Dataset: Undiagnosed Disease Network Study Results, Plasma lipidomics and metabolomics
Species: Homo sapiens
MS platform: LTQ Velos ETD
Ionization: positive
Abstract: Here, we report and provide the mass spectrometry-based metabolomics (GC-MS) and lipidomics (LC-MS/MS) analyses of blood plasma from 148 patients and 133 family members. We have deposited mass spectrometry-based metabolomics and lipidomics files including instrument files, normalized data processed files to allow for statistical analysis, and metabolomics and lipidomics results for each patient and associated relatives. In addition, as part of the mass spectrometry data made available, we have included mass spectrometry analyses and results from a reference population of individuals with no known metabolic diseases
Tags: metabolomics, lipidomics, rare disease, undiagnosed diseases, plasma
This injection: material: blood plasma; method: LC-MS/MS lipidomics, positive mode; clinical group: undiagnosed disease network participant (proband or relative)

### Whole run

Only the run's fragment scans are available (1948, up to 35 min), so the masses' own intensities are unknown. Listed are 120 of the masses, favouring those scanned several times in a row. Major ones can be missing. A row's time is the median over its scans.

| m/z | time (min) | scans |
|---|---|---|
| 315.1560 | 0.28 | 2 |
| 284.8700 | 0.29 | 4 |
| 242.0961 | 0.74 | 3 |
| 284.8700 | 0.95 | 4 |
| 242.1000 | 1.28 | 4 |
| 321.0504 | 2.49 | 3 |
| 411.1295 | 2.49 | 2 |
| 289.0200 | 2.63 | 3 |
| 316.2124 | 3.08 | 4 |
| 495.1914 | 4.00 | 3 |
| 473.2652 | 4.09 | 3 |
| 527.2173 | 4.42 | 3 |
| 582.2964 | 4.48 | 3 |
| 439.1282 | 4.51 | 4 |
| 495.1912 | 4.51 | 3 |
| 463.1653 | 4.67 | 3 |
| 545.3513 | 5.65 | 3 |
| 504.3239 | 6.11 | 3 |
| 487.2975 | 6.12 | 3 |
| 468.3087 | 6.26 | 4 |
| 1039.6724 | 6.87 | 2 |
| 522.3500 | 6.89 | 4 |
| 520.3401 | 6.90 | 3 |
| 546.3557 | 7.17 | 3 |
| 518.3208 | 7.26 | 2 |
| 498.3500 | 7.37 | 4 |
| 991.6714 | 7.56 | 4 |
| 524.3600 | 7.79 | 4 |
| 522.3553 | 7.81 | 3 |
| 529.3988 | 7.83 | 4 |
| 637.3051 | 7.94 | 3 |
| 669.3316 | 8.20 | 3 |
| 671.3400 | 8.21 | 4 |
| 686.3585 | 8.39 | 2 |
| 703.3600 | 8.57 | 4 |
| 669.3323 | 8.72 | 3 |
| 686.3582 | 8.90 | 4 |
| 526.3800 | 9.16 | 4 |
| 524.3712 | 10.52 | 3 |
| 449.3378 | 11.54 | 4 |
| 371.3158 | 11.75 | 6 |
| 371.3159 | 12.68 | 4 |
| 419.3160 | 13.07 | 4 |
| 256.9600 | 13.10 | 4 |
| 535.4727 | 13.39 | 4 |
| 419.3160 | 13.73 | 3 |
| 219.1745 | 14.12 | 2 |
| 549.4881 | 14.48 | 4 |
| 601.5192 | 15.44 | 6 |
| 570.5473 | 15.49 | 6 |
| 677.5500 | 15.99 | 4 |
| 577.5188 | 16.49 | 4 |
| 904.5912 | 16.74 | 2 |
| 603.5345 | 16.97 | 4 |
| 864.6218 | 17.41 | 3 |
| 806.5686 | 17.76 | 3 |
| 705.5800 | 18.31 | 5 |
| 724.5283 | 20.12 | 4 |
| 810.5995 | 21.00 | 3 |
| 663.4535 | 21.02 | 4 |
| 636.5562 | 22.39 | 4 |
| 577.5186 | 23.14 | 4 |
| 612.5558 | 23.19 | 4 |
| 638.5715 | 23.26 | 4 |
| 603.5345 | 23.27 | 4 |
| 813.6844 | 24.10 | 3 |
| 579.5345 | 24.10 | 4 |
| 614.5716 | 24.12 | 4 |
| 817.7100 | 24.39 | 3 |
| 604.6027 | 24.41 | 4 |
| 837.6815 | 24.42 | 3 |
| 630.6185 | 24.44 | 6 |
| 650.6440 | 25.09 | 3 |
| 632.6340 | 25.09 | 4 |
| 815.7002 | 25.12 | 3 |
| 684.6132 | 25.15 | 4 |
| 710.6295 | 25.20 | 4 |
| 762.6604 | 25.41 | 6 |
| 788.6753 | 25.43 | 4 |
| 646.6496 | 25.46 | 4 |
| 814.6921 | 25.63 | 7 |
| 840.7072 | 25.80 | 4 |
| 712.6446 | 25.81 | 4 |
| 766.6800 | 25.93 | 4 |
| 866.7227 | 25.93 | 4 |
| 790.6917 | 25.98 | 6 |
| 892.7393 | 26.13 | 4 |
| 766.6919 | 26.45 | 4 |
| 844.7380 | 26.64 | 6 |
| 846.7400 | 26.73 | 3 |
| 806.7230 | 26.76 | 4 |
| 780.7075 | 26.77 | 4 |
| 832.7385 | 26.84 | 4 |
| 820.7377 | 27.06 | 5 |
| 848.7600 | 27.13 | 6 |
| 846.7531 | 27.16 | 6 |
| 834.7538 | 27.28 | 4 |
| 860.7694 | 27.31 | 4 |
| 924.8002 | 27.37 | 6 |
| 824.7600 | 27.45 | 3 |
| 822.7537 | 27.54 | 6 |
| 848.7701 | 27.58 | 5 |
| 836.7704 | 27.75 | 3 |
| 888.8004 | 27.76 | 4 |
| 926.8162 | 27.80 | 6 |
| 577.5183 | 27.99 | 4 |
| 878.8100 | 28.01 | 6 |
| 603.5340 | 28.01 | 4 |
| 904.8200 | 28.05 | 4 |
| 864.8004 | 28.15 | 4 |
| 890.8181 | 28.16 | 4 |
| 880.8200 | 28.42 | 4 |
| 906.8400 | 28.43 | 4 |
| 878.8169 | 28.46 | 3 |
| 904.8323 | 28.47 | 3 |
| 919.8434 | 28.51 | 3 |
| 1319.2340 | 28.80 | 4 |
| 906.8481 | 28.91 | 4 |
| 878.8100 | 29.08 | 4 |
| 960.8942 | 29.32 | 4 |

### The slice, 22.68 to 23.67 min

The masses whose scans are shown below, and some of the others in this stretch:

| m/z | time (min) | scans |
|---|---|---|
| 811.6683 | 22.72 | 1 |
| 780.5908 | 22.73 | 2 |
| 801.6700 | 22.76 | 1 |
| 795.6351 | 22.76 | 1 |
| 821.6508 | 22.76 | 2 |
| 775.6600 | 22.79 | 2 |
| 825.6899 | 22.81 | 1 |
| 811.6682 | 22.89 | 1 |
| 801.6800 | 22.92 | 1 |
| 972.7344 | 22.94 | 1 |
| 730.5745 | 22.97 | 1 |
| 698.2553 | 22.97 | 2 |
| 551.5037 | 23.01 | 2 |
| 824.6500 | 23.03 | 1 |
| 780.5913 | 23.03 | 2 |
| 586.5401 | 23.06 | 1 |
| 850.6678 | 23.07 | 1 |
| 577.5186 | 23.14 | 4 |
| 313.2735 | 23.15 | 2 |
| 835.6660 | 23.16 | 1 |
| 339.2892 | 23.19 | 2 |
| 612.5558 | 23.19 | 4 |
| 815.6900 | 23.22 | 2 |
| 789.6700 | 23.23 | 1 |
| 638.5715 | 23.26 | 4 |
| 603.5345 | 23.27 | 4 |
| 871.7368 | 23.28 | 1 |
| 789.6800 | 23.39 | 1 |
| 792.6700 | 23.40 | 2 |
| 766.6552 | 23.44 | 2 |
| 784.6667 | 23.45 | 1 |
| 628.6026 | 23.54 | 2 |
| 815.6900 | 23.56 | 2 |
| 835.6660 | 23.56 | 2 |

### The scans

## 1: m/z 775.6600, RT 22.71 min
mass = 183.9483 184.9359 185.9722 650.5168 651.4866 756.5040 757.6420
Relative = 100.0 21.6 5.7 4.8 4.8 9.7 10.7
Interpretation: Best ion formula, uncertain: C44H90N2O6P+. What was isolated is the M+2 isotope of that ion.

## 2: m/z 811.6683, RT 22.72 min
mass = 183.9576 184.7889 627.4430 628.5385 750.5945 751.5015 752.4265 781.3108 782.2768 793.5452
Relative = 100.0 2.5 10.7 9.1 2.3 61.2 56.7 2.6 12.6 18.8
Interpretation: Best ion formula, uncertain: C47H92N2O6P+. This scan alone may not settle the call. Some main peaks are unassigned, so the spectrum may be mixed.

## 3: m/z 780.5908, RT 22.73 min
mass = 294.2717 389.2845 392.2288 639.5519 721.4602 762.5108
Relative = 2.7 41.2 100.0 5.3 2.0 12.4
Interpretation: The ion is C45H83NO7P+. This scan alone may not settle the call.

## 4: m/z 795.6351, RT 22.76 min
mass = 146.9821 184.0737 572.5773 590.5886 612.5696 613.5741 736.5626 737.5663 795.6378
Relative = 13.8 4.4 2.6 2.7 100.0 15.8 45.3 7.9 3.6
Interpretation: Likely formula C44H89N2O6P ([M+Na]+, ion C44H89N2NaO6P+). Confidence 0.78. Class: Sphingolipids.
Fragment ions: m/z 795.6378 C44H89N2NaO6P+ (precursor); m/z 736.5626 C41H80NNaO6P+ (loss of C3H9N); m/z 146.9821 C2H5NaO4P+

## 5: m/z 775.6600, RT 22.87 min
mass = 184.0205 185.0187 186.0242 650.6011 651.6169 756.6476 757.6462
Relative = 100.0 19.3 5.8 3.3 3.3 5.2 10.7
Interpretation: Best ion formula, uncertain: C44H90N2O6P+. What was isolated is the M+2 isotope of that ion.

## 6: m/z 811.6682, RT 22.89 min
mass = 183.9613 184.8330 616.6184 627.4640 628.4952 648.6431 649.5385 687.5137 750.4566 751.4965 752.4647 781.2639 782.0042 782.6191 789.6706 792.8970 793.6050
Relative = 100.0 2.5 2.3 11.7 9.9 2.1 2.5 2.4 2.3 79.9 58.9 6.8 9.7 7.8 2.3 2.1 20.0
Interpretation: Best ion formula, uncertain: C47H92N2O6P+. This scan alone may not settle the call. Some main peaks are unassigned, so the spectrum may be mixed.

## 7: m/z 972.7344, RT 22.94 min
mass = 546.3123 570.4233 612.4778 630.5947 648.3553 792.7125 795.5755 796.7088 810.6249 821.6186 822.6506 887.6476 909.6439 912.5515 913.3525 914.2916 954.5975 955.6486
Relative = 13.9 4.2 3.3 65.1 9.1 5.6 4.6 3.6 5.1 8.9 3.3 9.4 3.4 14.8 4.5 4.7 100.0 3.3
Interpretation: Best ion formula, uncertain: C54H102NO13+. This scan alone may not settle the call.

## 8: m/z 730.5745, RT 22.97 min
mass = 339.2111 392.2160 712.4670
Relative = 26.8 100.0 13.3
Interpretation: The ion is C41H81NO7P+. This scan alone may not settle the call.

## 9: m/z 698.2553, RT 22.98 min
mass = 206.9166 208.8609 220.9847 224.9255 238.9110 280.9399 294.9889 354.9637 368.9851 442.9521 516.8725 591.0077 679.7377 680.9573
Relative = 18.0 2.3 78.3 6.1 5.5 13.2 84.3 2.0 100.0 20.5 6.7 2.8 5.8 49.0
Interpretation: Likely siloxane background ion. This scan alone may not settle the call. Confidence 0.93.

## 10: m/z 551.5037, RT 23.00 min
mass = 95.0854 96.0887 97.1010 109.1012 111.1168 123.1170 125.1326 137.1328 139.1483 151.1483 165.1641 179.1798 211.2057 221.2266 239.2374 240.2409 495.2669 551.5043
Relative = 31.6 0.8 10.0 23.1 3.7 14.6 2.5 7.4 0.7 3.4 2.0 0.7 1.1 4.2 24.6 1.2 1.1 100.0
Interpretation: The ion is C35H67O4+. Confidence 1.00. Class: Glycerolipids.
Fragment ions: m/z 551.5043 C35H67O4+ (precursor); m/z 239.2374 C16H31O+; m/z 221.2266 C16H29+; m/z 165.1641 C12H21+; m/z 151.1483 C11H19+; m/z 137.1328 C10H17+; m/z 125.1326 C9H17+; m/z 123.1170 C9H15+; m/z 111.1168 C8H15+; m/z 109.1012 C8H13+; m/z 97.1010 C7H13+; m/z 95.0854 C7H11+

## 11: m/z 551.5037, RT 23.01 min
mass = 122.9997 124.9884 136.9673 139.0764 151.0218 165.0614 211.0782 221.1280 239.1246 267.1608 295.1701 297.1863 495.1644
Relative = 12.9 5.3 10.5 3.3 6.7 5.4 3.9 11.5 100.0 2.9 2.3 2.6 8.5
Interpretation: The ion is C35H67O4+. This scan alone may not settle the call. Some main peaks are unassigned, so the spectrum may be mixed.

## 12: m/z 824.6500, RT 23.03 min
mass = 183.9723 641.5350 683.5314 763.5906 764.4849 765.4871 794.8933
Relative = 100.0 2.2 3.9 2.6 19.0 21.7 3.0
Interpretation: Best ion formula, uncertain: C48H91NO7P+. This scan alone may not settle the call. Some main peaks are unassigned, so the spectrum may be mixed.

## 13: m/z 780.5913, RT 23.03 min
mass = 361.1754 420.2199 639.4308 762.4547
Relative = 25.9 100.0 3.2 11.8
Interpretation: Tentatively the lipid PE 40:3 (C45H84NO8P, [M+H-H2O]+). This scan alone may not settle the call. Confidence 0.62.

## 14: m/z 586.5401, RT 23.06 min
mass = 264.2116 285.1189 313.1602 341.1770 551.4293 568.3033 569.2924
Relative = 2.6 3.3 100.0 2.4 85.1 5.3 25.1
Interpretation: Best ion formula, uncertain: C35H72NO5+. Some main peaks are unassigned, so the spectrum may be mixed.

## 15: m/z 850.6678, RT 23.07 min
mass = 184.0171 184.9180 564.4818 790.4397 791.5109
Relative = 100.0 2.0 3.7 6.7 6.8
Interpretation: The ion is C50H93NO7P+. This scan alone may not settle the call.

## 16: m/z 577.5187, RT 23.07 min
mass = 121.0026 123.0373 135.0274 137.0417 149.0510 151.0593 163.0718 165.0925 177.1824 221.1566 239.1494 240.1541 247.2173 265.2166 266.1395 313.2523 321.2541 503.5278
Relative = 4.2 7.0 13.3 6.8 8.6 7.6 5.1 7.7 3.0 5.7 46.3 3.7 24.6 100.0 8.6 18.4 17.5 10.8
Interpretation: Likely formula C37H70O5 ([M+H-H2O]+, ion C37H69O4+). Confidence 0.88. Class: Glycerolipids. This scan alone may not settle the call.
Fragment ions: m/z 313.2523 C22H33O+; m/z 265.2166 C17H29O2+

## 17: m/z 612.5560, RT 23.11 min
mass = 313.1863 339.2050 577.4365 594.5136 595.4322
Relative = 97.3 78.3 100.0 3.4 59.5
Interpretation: Appears at about the same time as scan 16, and together they fit one molecule, C37H70O5, as [M+H-H2O]+ there and [M+NH4]+ here. The ion is then C37H74NO5+.

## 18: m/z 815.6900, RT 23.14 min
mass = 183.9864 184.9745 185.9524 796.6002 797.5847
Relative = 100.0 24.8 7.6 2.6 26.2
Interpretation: Best ion formula, uncertain: C47H94N2O6P+. What was isolated is the M+2 isotope of that ion.

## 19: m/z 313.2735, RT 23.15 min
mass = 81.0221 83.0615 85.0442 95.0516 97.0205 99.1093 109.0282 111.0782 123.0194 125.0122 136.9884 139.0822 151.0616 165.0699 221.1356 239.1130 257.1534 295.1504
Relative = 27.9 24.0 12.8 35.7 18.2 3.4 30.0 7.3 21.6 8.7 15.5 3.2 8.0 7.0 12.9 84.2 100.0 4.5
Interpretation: The ion is C19H37O3+. This scan alone may not settle the call. Some main peaks are unassigned, so the spectrum may be mixed.

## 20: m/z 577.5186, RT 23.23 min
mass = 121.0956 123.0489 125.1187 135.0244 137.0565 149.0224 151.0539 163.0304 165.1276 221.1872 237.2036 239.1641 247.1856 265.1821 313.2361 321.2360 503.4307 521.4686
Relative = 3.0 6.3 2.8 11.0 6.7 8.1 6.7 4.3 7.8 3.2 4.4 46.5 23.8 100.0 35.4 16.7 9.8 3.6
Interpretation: The ion is C37H69O4+. This scan alone may not settle the call.

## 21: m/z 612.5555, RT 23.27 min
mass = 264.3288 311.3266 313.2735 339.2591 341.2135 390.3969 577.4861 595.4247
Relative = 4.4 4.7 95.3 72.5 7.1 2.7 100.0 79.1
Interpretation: Appears at about the same time as scan 16, and the two masses fit one molecule, C37H70O5, as [M+H-H2O]+ there and [M+NH4]+ here. The ion is then C37H74NO5+.

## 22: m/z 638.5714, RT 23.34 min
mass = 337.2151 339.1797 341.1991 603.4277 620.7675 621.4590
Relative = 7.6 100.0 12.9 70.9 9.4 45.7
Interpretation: Best ion formula, uncertain: C39H76NO5+. This scan alone may not settle the call. Some main peaks are unassigned, so the spectrum may be mixed.

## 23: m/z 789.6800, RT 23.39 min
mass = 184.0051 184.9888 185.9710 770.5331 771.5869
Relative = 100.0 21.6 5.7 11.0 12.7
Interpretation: Best ion formula, uncertain: C45H94N2O6P+. This ion alone may not settle the call. Some main peaks are unassigned, so the spectrum may be mixed.

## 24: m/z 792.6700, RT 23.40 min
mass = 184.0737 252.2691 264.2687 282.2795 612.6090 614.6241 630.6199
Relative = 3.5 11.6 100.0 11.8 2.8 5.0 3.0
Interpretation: Probably HexCer 42:2;O2, C48H91NO8, as [M+H-H2O]+. Confidence 0.82.
Fragment ions: m/z 614.6241 C42H80NO+; m/z 282.2795 C18H36NO+; m/z 264.2687 C18H34N+; m/z 252.2691 C17H34N+

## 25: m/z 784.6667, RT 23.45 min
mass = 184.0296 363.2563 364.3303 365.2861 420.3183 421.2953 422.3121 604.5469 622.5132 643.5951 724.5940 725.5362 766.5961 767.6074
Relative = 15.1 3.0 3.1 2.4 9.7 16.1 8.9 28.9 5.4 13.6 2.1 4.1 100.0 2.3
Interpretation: Best ion formula, uncertain: C46H90NO8+. This scan alone may not settle the call. Some main peaks are unassigned, so the spectrum may be mixed.

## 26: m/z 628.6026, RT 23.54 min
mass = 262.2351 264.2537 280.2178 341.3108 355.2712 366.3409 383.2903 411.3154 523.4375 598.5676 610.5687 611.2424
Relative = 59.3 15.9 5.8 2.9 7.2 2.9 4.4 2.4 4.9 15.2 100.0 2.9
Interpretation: Tentatively the lipid Cer 42:3;O2 (C42H79NO3, [M+H-H2O]+). This scan alone may not settle the call. Confidence 0.53.
Fragment ions: m/z 610.5687 C42H74O2+•; m/z 598.5676 C41H74O2+•

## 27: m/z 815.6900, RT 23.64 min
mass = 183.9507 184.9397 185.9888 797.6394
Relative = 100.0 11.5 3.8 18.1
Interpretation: Best ion formula, uncertain: C47H94N2O6P+. What was isolated is the M+2 isotope of that ion.

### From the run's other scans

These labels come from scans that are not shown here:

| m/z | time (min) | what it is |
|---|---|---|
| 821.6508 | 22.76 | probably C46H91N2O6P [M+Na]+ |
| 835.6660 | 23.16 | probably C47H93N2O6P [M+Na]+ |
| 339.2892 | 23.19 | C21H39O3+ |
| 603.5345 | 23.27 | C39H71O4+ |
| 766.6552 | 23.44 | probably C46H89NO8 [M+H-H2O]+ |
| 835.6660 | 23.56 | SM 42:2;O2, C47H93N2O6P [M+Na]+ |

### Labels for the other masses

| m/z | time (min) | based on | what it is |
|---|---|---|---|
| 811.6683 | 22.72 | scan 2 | tentatively C47H92N2O6P+ (the spectrum may be mixed) |
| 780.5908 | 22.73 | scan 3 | probably C45H83NO7P+ |
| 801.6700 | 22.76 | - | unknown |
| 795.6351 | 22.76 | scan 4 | probably C44H89N2O6P [M+Na]+ |
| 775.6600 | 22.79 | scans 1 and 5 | perhaps an isotope peak of C44H90N2O6P+ |
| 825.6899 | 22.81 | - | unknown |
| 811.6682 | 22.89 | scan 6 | tentatively C47H92N2O6P+ (the spectrum may be mixed) |
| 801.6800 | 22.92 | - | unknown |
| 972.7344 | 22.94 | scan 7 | tentatively C54H102NO13+ |
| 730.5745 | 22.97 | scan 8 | probably C41H81NO7P+ |
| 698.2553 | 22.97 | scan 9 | probably a siloxane background ion |
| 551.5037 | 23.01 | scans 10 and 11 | C35H67O4+ |
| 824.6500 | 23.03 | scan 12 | tentatively C48H91NO7P+ (the spectrum may be mixed) |
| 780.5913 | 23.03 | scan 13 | tentatively PE 40:3, C45H84NO8P [M+H-H2O]+ |
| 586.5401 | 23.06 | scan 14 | tentatively C35H72NO5+ (the spectrum may be mixed) |
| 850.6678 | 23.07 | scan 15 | probably C50H93NO7P+ |
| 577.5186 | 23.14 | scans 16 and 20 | probably C37H70O5 [M+H-H2O]+ |
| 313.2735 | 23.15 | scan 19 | probably C19H37O3+ (the spectrum may be mixed) |
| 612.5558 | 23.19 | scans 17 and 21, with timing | probably [M+NH4]+ of the molecule that gives 577.5186 (C37H70O5) |
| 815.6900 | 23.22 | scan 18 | perhaps an isotope peak of C47H94N2O6P+ |
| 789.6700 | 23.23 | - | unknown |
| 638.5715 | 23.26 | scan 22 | tentatively C39H76NO5+ (the spectrum may be mixed) |
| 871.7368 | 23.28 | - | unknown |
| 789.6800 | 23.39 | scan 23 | tentatively C45H94N2O6P+ (the spectrum may be mixed) |
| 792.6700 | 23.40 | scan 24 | likely HexCer 42:2;O2, C48H91NO8 [M+H-H2O]+ |
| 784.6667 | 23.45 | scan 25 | tentatively C46H90NO8+ (the spectrum may be mixed) |
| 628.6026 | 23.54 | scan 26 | tentatively Cer 42:3;O2, C42H79NO3 [M+H-H2O]+ |
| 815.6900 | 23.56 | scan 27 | perhaps an isotope peak of C47H94N2O6P+ |

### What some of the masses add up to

- At 23.14 min, 2 masses probably come from one molecule, C37H70O5: 577.5186 [M+H-H2O]+ and 612.5558 [M+NH4]+.